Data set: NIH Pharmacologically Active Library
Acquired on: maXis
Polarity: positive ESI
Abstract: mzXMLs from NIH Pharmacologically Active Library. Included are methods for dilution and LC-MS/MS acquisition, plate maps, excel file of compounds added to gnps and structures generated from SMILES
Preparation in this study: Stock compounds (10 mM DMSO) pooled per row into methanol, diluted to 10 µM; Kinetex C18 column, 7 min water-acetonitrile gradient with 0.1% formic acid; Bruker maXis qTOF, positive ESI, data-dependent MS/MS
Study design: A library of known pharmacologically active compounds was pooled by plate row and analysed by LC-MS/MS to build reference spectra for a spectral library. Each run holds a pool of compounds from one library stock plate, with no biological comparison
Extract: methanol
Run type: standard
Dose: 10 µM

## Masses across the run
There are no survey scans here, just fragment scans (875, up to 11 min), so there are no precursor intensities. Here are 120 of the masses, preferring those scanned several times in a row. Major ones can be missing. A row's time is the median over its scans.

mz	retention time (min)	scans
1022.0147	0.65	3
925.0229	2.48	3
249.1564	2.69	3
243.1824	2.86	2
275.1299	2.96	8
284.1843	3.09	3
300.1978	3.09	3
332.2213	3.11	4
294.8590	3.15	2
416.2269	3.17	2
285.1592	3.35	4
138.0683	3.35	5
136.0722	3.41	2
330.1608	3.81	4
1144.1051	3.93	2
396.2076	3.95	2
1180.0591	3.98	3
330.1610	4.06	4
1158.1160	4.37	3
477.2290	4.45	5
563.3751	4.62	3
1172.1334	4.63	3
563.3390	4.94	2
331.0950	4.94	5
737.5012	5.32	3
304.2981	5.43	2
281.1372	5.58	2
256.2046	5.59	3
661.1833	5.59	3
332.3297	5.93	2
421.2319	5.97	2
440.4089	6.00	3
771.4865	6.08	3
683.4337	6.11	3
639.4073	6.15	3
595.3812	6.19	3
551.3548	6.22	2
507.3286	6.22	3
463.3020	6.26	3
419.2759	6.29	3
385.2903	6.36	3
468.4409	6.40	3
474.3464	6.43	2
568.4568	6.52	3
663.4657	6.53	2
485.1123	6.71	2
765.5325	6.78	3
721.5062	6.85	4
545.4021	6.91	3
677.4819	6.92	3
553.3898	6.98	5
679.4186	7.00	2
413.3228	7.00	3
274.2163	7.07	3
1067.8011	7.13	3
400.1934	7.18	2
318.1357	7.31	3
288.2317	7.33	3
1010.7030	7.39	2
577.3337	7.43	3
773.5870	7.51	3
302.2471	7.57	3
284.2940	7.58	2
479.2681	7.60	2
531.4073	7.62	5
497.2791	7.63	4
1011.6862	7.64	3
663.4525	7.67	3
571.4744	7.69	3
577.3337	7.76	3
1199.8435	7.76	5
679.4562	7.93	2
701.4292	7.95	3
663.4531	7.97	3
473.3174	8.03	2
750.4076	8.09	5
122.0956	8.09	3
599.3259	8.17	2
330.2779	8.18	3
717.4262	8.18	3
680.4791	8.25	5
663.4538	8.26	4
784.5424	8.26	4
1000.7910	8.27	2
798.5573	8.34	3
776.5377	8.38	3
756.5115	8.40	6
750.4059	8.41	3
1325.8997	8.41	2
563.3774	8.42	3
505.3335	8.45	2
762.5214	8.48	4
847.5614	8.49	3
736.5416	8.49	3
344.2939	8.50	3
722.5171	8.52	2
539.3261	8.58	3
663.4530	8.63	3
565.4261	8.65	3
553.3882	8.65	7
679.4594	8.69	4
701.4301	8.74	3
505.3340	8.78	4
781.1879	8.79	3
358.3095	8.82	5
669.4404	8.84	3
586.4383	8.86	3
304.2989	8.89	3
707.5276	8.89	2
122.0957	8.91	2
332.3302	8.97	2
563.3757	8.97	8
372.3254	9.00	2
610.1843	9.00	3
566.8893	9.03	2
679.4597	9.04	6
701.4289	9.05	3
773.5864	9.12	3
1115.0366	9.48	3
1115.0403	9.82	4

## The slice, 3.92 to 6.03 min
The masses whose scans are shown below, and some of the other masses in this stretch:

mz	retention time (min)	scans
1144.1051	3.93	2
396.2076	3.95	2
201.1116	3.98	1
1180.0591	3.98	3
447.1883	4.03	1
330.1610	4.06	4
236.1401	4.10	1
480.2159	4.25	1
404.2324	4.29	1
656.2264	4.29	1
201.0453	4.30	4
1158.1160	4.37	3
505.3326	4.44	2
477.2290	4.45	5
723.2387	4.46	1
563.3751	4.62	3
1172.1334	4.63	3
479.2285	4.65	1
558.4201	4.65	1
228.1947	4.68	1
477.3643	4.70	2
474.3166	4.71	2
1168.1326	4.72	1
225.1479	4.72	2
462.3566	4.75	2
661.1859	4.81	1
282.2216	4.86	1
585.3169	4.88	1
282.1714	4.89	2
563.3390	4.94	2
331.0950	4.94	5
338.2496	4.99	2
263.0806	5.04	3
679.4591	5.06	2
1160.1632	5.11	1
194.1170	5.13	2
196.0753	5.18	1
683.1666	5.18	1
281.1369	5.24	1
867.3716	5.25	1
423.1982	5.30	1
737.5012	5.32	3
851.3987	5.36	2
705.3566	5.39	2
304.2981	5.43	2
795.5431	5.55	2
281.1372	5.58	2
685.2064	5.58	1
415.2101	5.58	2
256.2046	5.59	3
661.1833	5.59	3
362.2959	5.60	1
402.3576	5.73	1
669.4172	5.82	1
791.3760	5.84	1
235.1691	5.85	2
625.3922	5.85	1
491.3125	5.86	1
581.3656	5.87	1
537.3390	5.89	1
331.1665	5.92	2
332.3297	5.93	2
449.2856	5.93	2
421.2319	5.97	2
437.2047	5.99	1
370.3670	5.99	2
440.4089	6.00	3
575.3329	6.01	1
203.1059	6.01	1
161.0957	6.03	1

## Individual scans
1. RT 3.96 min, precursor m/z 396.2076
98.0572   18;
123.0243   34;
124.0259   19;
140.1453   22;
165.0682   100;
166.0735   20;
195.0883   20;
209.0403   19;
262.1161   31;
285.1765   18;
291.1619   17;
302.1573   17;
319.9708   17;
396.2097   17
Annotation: C23H26FN3O2, seen as [M+H]+; assigned to Spiperone, O=C(CCCN1CCC2(CC1)C(=O)NCN2c1ccccc1)c1ccc(F)cc1. Class: Organooxygen compounds.
Annotated peaks: m/z 165.0682 C13H9+ | m/z 285.1765 C18H22FN2+ | m/z 302.1573 C18H21FNO2+ | m/z 396.2097 C23H27FN3O2+ (precursor)
Candidates for C23H26FN3O2 [M+H]+, with the chance of each: Spiperone, O=C(CCCN1CCC2(CC1)C(=O)NCN2c1ccccc1)c1ccc(F)cc1, p=1.00 | none of these, p=0.00

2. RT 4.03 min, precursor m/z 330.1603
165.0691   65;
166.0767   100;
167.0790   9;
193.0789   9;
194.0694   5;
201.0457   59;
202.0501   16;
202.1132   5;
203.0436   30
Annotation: Ion formula C20H25ClNO+; adduct and structure open. Class: Benzene and substituted derivatives.
Annotated peaks: m/z 165.0691 C13H9+ | m/z 193.0789 C12H14Cl+ | m/z 201.0457 C13H10Cl+

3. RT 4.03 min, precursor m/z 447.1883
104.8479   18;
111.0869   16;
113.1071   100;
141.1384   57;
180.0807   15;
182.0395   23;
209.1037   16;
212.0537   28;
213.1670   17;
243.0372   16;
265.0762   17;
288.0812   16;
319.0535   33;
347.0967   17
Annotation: [M+H]+ of C22H30N4O2S2, probably Thioproperazine, CN1CCN(CCCN2c3ccccc3Sc3ccc(S(=O)(=O)N(C)C)cc32)CC1. Class: Benzothiazines.
Annotated peaks: m/z 113.1071 C6H13N2+ from *CN1CCN(C)CC1 | m/z 141.1384 C8H17N2+ from *CCCN1CCN(C)CC1 | m/z 213.1670 C13H25S+ | m/z 243.0372 C8H11N4OS2+ | m/z 319.0535 C15H15N2O2S2+ from *CN1c2ccccc2Sc2ccc(S(=O)(=O)N(C)C)cc21 | m/z 347.0967 C16H19N4OS2+
Candidates for C22H30N4O2S2 [M+H]+, with the chance of each: Thioproperazine, CN1CCN(CCCN2c3ccccc3Sc3ccc(S(=O)(=O)N(C)C)cc32)CC1, p=0.79 | CN1CCN(CCCN2c3ccccc3Sc3cc(S(=O)(=O)N(C)C)ccc32)CC1, p=0.05 | none of these, p=0.16

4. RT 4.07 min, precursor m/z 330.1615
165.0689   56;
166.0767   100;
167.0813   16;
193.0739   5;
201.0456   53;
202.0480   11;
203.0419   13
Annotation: Ion formula C20H25ClNO+; adduct and structure open. Class: Benzene and substituted derivatives.
Annotated peaks: m/z 165.0689 C13H9+ | m/z 201.0456 C13H10Cl+

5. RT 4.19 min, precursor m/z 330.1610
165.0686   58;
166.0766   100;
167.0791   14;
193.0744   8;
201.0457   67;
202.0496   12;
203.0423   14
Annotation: Ion formula C20H25ClNO+; adduct and structure open. Class: Benzene and substituted derivatives.
Annotated peaks: m/z 165.0686 C13H9+ | m/z 201.0457 C13H10Cl+

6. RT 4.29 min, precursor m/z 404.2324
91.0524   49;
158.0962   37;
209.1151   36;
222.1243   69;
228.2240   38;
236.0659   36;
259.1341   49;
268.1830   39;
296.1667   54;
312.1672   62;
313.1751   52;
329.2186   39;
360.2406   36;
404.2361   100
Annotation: [M+H]+ of C25H29N3O2; best candidate, uncertain: metergoline, CN1CC(CNC(=O)OCc2ccccc2)CC2c3cccc4c3c(cn4C)CC21.
Annotated peaks: m/z 91.0524 C7H7+ | m/z 158.0962 C11H12N+ | m/z 222.1243 C11H16N3O2+ | m/z 268.1830 C17H22N3+ | m/z 296.1667 C19H22NO2+ | m/z 312.1672 C18H22N3O2+ | m/z 360.2406 C24H30N3+ | m/z 404.2361 C25H30N3O2+ (precursor)
Candidates for C25H29N3O2 [M+H]+, with the chance of each: metergoline, CN1CC(CNC(=O)OCc2ccccc2)CC2c3cccc4c3c(cn4C)CC21, p=0.58 | none of these, p=0.42

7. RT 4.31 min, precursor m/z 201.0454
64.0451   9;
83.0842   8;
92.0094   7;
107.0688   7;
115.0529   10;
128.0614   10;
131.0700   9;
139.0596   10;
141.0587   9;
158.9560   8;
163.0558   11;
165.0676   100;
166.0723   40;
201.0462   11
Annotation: Ion formula probably C13H10Cl+. May be an in-source fragment.
Annotated peaks: m/z 115.0529 C9H7+ | m/z 165.0676 C13H9+ | m/z 201.0462 C13H10Cl+ (precursor)

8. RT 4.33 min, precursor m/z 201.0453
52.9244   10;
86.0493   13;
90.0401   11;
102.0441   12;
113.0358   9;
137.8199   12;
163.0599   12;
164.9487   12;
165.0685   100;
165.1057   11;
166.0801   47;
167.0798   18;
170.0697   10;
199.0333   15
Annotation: Ion formula probably C13H10Cl+. May be an in-source fragment. Much of the strong signal is not assigned to this ion.

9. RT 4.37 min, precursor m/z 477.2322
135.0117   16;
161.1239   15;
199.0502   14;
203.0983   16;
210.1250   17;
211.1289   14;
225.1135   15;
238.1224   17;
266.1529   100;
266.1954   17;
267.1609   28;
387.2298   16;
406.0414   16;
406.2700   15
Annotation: [M+H]+ of C29H33ClN2O2; best candidate, uncertain: Loperamide, CN(C)C(=O)C(CCN1CCC(O)(c2ccc(Cl)cc2)CC1)(c1ccccc1)c1ccccc1. Class: Benzene and substituted derivatives.
Annotated peaks: m/z 225.1135 C12H18ClN2+ | m/z 238.1224 C16H16NO+ | m/z 266.1529 C18H20NO+ | m/z 267.1609 C15H24ClN2+ | m/z 387.2298 C27H31O2+
Candidates for C29H33ClN2O2 [M+H]+, with the chance of each: Loperamide, CN(C)C(=O)C(CCN1CCC(O)(c2ccc(Cl)cc2)CC1)(c1ccccc1)c1ccccc1, p=0.58 | CN(C)C(=O)C(CCN1CCC(c2ccc(Cl)c(O)c2)CC1)(c1ccccc1)c1ccccc1 (in silico), p=0.03 | none of these, p=0.39

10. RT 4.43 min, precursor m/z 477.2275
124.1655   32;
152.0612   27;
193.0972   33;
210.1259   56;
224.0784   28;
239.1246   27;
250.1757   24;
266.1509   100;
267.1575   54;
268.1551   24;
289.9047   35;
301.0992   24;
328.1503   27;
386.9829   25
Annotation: [M+H]+ of C29H33ClN2O2; best candidate, uncertain: Loperamide, CN(C)C(=O)C(CCN1CCC(O)(c2ccc(Cl)cc2)CC1)(c1ccccc1)c1ccccc1. Much of the strong signal is not assigned to this ion.

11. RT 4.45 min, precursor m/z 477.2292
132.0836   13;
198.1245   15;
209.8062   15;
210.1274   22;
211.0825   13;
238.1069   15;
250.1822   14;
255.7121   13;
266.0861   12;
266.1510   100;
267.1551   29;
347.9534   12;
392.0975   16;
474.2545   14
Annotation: [M+H]+ of C29H33ClN2O2; best candidate, uncertain: Loperamide, CN(C)C(=O)C(CCN1CCC(O)(c2ccc(Cl)cc2)CC1)(c1ccccc1)c1ccccc1. Class: Benzene and substituted derivatives.
Annotated peaks: m/z 250.1822 C15H24NO2+ | m/z 266.1510 C18H20NO+
Candidates for C29H33ClN2O2 [M+H]+, with the chance of each: Loperamide, CN(C)C(=O)C(CCN1CCC(O)(c2ccc(Cl)cc2)CC1)(c1ccccc1)c1ccccc1, p=0.58 | none of these, p=0.42

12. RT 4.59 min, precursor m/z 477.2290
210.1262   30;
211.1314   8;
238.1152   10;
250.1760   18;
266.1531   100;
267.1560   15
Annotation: C29H33ClN2O2, seen as [M+H]+; assigned to Loperamide, CN(C)C(=O)C(CCN1CCC(O)(c2ccc(Cl)cc2)CC1)(c1ccccc1)c1ccccc1. Class: Benzene and substituted derivatives.
Annotated peaks: m/z 266.1531 C18H20NO+ from *CCC(C(=O)N(C)C)(c1ccccc1)c1ccccc1
Candidates for C29H33ClN2O2 [M+H]+, with the chance of each: Loperamide, CN(C)C(=O)C(CCN1CCC(O)(c2ccc(Cl)cc2)CC1)(c1ccccc1)c1ccccc1, p=0.95 | none of these, p=0.05

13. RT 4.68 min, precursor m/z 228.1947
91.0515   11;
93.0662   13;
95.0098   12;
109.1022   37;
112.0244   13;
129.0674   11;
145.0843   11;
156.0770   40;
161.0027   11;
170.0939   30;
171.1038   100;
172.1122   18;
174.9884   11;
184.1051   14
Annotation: Ion formula probably C13H26NO2+. A better scan would help confirm this. Much of the strong signal is not assigned to this ion.

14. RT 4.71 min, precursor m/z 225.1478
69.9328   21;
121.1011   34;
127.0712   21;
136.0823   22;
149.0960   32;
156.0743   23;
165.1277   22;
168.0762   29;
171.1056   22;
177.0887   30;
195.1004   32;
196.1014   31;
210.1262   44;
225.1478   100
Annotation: Ion formula probably C13H21O3+. Much of the strong signal is not assigned to this ion.

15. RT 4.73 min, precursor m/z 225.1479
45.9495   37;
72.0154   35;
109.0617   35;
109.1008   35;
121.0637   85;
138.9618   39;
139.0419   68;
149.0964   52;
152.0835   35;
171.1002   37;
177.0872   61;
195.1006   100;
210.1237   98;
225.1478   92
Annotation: Ion formula probably C13H21O3+. Much of the strong signal is not assigned to this ion.

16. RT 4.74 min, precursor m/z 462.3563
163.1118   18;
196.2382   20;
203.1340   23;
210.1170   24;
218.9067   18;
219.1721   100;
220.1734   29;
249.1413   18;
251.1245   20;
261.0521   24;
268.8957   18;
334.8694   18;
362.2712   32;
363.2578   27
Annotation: Ion formula probably C28H48NO4+. Much of the strong signal is not assigned to this ion.

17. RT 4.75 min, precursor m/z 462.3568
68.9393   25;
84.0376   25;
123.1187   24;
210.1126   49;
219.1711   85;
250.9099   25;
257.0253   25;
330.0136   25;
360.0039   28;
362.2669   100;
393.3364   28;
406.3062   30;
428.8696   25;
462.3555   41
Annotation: Ion formula probably C28H48NO4+. Much of the strong signal is not assigned to this ion.

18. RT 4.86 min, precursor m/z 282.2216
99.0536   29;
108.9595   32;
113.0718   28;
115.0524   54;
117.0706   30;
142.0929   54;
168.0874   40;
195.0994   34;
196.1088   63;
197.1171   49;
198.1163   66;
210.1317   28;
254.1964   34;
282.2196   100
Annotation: Ion formula probably C20H28N+. A better scan would help confirm this. Much of the strong signal is not assigned to this ion.

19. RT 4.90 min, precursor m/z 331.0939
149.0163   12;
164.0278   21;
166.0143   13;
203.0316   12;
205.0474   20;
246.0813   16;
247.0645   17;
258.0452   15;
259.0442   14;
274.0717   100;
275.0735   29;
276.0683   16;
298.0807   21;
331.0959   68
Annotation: [M+H]+ of C16H15ClN4O2; best candidate, uncertain: 8-(3-chlorostyryl)caffeine, Cn1c(=O)c2c(nc(C=Cc3cccc(Cl)c3)n2C)n(C)c1=O. Class: Imidazopyrimidines.
Annotated peaks: m/z 149.0163 C9H6Cl+ | m/z 166.0143 C7H5ClN3+ | m/z 203.0316 C6H8ClN4O2+ | m/z 205.0474 C6H10ClN4O2+ | m/z 246.0813 C13H13ClN3+ | m/z 247.0645 C13H12ClN2O+ | m/z 258.0452 C13H9ClN3O+ | m/z 274.0717 C14H13ClN3O+ | m/z 331.0959 C16H16ClN4O2+ (precursor)
Candidates for C16H15ClN4O2 [M+H]+, with the chance of each: 8-(3-chlorostyryl)caffeine, Cn1c(=O)c2c(nc(C=Cc3cccc(Cl)c3)n2C)n(C)c1=O, p=0.60 | Cn1c(=O)c2nc(C=Cc3cccc(Cl)c3)n(C)c2n(C)c1=O, p=0.07 | Cn1c(=O)c2c(nc(C=Cc3ccc(Cl)cc3)n2C)n(C)c1=O, p=0.06 | none of these, p=0.27

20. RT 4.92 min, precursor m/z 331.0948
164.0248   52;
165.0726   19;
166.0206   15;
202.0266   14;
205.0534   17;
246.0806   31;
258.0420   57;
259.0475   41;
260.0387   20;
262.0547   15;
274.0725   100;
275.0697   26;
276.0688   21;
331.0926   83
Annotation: [M+H]+ of C16H15ClN4O2; best candidate, uncertain: 8-(3-chlorostyryl)caffeine, Cn1c(=O)c2c(nc(C=Cc3cccc(Cl)c3)n2C)n(C)c1=O. Class: Imidazopyrimidines.
Annotated peaks: m/z 205.0534 C11H10ClN2+ | m/z 246.0806 C13H13ClN3+ | m/z 258.0420 C13H9ClN3O+ | m/z 274.0725 C14H13ClN3O+ | m/z 275.0697 C13H12ClN4O+ | m/z 331.0926 C16H16ClN4O2+ (precursor)
Candidates for C16H15ClN4O2 [M+H]+, with the chance of each: 8-(3-chlorostyryl)caffeine, Cn1c(=O)c2c(nc(C=Cc3cccc(Cl)c3)n2C)n(C)c1=O, p=0.59 | Cn1c(=O)c2nc(C=Cc3cccc(Cl)c3)n(C)c2n(C)c1=O, p=0.08 | Cn1c(=O)c2c(nc(C=Cc3ccc(Cl)cc3)n2C)n(C)c1=O, p=0.08 | none of these, p=0.25

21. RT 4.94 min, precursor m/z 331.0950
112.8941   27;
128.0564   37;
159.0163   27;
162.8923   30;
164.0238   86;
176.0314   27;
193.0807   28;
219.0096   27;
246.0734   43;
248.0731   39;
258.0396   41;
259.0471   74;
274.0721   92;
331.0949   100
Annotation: [M+H]+ of C16H15ClN4O2, probably 8-(3-chlorostyryl)caffeine, Cn1c(=O)c2c(nc(C=Cc3cccc(Cl)c3)n2C)n(C)c1=O.
Annotated peaks: m/z 258.0396 C13H9ClN3O+ | m/z 274.0721 C14H13ClN3O+ | m/z 331.0949 C16H16ClN4O2+ (precursor)
Candidates for C16H15ClN4O2 [M+H]+, with the chance of each: 8-(3-chlorostyryl)caffeine, Cn1c(=O)c2c(nc(C=Cc3cccc(Cl)c3)n2C)n(C)c1=O, p=0.79 | none of these, p=0.21

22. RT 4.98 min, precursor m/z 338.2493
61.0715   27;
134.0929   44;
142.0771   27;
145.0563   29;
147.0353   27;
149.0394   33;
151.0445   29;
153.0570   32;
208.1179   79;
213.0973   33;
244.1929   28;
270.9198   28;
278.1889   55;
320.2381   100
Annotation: [M+H]+ of C20H35NOS; best candidate, uncertain: suloctidil, CCCCCCCCNC(C)C(O)c1ccc(SC(C)C)cc1. Much of the strong signal is not assigned to this ion.

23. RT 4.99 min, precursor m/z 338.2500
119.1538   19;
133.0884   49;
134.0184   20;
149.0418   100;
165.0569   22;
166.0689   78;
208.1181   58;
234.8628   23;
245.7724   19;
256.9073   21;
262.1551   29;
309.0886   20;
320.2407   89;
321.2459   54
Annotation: [M+H]+ of C20H35NOS; best candidate, uncertain: suloctidil, CCCCCCCCNC(C)C(O)c1ccc(SC(C)C)cc1.
Annotated peaks: m/z 149.0418 C9H9S+ | m/z 166.0689 C9H12NS+ | m/z 320.2407 C20H34NS+
Candidates for C20H35NOS [M+H]+, with the chance of each: suloctidil, CCCCCCCCNC(C)C(O)c1ccc(SC(C)C)cc1, p=0.58 | none of these, p=0.42

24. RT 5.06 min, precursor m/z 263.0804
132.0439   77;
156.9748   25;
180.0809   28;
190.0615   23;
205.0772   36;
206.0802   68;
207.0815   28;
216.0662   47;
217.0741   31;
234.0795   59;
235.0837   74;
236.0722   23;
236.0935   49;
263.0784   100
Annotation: Ion formula probably C16H11N2O2+.
Annotated peaks: m/z 132.0439 C8H6NO+ | m/z 180.0809 C13H10N+ | m/z 205.0772 C14H9N2+ | m/z 217.0741 C15H9N2+ | m/z 235.0837 C15H11N2O+ | m/z 236.0722 C15H10NO2+ | m/z 263.0784 C16H11N2O2+ (precursor)

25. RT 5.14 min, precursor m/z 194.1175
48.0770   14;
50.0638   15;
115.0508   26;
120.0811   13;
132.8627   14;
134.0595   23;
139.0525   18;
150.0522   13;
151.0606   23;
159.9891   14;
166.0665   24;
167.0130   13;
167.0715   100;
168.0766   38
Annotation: Ion formula probably C11H16NO2+. Much of the strong signal is not assigned to this ion.

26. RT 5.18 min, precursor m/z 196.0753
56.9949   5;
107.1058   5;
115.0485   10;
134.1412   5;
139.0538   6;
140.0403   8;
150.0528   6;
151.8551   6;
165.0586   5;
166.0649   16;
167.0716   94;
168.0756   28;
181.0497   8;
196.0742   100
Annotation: Ion C13H10NO+, likely [M+H]+ of C13H9NO; structure open.
Annotated peaks: m/z 139.0538 C11H7+ | m/z 166.0649 C12H8N+ | m/z 196.0742 C13H10NO+ (precursor)
Candidates, with the chance of each: Acridone, O=c1c2ccccc2[nH]c2ccccc12 as [M+H]+, p=0.10 | N-phenylanthranilic acid, O=C(O)c1ccccc1Nc1ccccc1 as [M+H-H2O]+, p=0.04 | none of these, p=0.86

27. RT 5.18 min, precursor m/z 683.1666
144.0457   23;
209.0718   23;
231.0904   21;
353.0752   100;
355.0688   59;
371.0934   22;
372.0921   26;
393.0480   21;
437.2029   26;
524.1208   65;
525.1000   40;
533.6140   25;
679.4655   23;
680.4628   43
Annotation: Ion C32H30Cl2N8NaO4+, likely [2M+Na]+ of C16H15ClN4O2; structure open. This ion alone may not settle the call.
Annotated peaks: m/z 144.0457 C9H6NO+

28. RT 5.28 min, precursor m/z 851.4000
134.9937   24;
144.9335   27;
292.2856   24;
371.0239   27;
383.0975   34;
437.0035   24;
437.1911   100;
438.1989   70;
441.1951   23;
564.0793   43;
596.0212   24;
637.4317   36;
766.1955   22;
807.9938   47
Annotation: Ion formula probably C48H60NaO12+. A better scan would help confirm this. Much of the strong signal is not assigned to this ion.

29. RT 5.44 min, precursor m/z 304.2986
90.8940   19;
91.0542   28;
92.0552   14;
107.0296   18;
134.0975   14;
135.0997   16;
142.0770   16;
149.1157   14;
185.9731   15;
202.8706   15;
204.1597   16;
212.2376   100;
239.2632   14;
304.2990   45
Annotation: Ion formula C21H38N+; adduct and structure open.

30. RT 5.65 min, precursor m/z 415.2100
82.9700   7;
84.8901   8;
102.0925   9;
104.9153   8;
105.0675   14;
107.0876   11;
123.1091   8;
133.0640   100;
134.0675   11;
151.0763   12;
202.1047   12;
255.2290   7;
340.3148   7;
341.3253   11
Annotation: Ion formula probably C24H31O6+. A better scan would help confirm this.
Annotated peaks: m/z 133.0640 C9H9O+ | m/z 151.0763 C9H11O2+

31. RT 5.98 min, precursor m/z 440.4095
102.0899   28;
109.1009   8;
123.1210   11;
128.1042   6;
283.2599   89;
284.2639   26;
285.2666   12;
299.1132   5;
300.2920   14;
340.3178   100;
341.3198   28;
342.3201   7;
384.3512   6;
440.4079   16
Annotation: Ion C27H54NO3+, likely [M+H]+ of C27H53NO3; structure open. Class: Fatty Acyls.
Annotated peaks: m/z 102.0899 C5H12NO+ | m/z 109.1009 C8H13+ | m/z 283.2599 C18H35O2+ | m/z 300.2920 C18H38NO2+ | m/z 340.3178 C21H42NO2+ | m/z 440.4079 C27H54NO3+ (precursor)
Candidates for C27H53NO3 [M+H]+, with the chance of each: CCCCCCCCCCCCCCCC(=O)OCCN1C(C)(C)CC(O)CC1(C)C (in silico), p=0.21 | none of these, p=0.79

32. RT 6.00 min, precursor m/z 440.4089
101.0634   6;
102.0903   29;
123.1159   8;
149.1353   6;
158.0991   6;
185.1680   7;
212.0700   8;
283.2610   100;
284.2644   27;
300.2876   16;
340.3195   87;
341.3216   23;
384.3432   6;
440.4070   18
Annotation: Ion C27H54NO3+, likely [M+H]+ of C27H53NO3; structure open. Class: Fatty Acyls.
Annotated peaks: m/z 102.0903 C5H12NO+ | m/z 123.1159 C9H15+ | m/z 283.2610 C18H35O2+ | m/z 300.2876 C18H38NO2+ | m/z 340.3195 C21H42NO2+ | m/z 384.3432 C23H46NO3+ | m/z 440.4070 C27H54NO3+ (precursor)
Candidates for C27H53NO3 [M+H]+, with the chance of each: CCCCCCCCCCCCCCCC(=O)OCCN1C(C)(C)CC(O)CC1(C)C (in silico), p=0.21 | none of these, p=0.79

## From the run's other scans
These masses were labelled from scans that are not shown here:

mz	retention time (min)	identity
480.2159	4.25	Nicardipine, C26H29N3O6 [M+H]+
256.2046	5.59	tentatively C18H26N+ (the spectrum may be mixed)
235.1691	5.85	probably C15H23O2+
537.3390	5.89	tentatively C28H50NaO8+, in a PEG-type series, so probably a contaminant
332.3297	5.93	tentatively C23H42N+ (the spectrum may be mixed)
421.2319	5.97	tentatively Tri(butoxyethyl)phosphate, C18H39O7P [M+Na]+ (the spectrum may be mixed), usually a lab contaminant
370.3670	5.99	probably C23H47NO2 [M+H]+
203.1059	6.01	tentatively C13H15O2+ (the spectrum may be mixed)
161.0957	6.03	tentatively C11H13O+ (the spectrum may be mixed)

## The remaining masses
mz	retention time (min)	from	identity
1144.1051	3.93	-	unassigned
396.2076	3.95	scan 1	Spiperone, C23H26FN3O2 [M+H]+
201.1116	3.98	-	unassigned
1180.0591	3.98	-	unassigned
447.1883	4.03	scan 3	likely Thioproperazine, C22H30N4O2S2 [M+H]+
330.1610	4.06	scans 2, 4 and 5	C20H25ClNO+
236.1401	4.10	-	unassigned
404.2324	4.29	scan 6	tentatively metergoline, C25H29N3O2 [M+H]+
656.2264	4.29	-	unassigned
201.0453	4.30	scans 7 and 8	tentatively C13H10Cl+
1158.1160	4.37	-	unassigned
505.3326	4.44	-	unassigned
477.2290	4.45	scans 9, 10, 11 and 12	Loperamide, C29H33ClN2O2 [M+H]+
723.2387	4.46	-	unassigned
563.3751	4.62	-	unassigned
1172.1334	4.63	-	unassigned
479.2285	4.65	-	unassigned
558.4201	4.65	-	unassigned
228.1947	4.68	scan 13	tentatively C13H26NO2+ (the spectrum may be mixed)
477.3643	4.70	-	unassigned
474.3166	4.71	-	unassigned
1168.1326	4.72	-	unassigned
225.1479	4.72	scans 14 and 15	tentatively C13H21O3+ (the spectrum may be mixed)
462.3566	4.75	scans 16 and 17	tentatively C28H48NO4+ (the spectrum may be mixed)
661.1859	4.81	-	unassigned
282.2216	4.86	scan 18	tentatively C20H28N+ (the spectrum may be mixed)
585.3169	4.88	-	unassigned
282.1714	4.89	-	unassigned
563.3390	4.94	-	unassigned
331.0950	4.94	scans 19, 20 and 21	likely 8-(3-chlorostyryl)caffeine, C16H15ClN4O2 [M+H]+
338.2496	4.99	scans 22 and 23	tentatively suloctidil, C20H35NOS [M+H]+ (the spectrum may be mixed)
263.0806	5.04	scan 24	tentatively C16H11N2O2+
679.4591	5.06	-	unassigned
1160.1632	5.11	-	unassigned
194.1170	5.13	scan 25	tentatively C11H16NO2+ (the spectrum may be mixed)
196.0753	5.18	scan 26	probably C13H9NO [M+H]+
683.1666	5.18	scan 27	probably C16H15ClN4O2 [2M+Na]+
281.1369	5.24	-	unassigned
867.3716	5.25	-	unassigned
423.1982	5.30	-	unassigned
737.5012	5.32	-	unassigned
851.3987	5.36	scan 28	tentatively C48H60NaO12+ (the spectrum may be mixed)
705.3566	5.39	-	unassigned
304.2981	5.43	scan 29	probably C21H38N+
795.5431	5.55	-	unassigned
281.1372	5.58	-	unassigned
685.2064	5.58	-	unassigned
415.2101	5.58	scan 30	tentatively C24H31O6+
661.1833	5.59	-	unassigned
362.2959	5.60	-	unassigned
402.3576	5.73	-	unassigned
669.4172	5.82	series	probably a PEG-type polymer or detergent, in a series 44.026 Da apart in neutral mass
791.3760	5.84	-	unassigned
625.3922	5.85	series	probably a PEG-type polymer or detergent, in a series 44.026 Da apart in neutral mass
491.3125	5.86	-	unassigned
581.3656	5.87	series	probably a PEG-type polymer or detergent, in a series 44.026 Da apart in neutral mass
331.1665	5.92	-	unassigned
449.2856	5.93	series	probably a PEG-type polymer or detergent, in a series 44.026 Da apart in neutral mass
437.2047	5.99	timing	probably [M+K]+ of the molecule that gives 421.2319 (tentatively Tri(butoxyethyl)phosphate), usually a lab contaminant
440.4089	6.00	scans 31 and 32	probably C27H53NO3 [M+H]+
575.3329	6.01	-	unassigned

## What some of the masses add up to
- At 5.97 min, 2 masses probably come from one molecule, tentatively Tri(butoxyethyl)phosphate (C18H39O7P), usually a lab contaminant: 421.2319 [M+Na]+ and 437.2047 [M+K]+.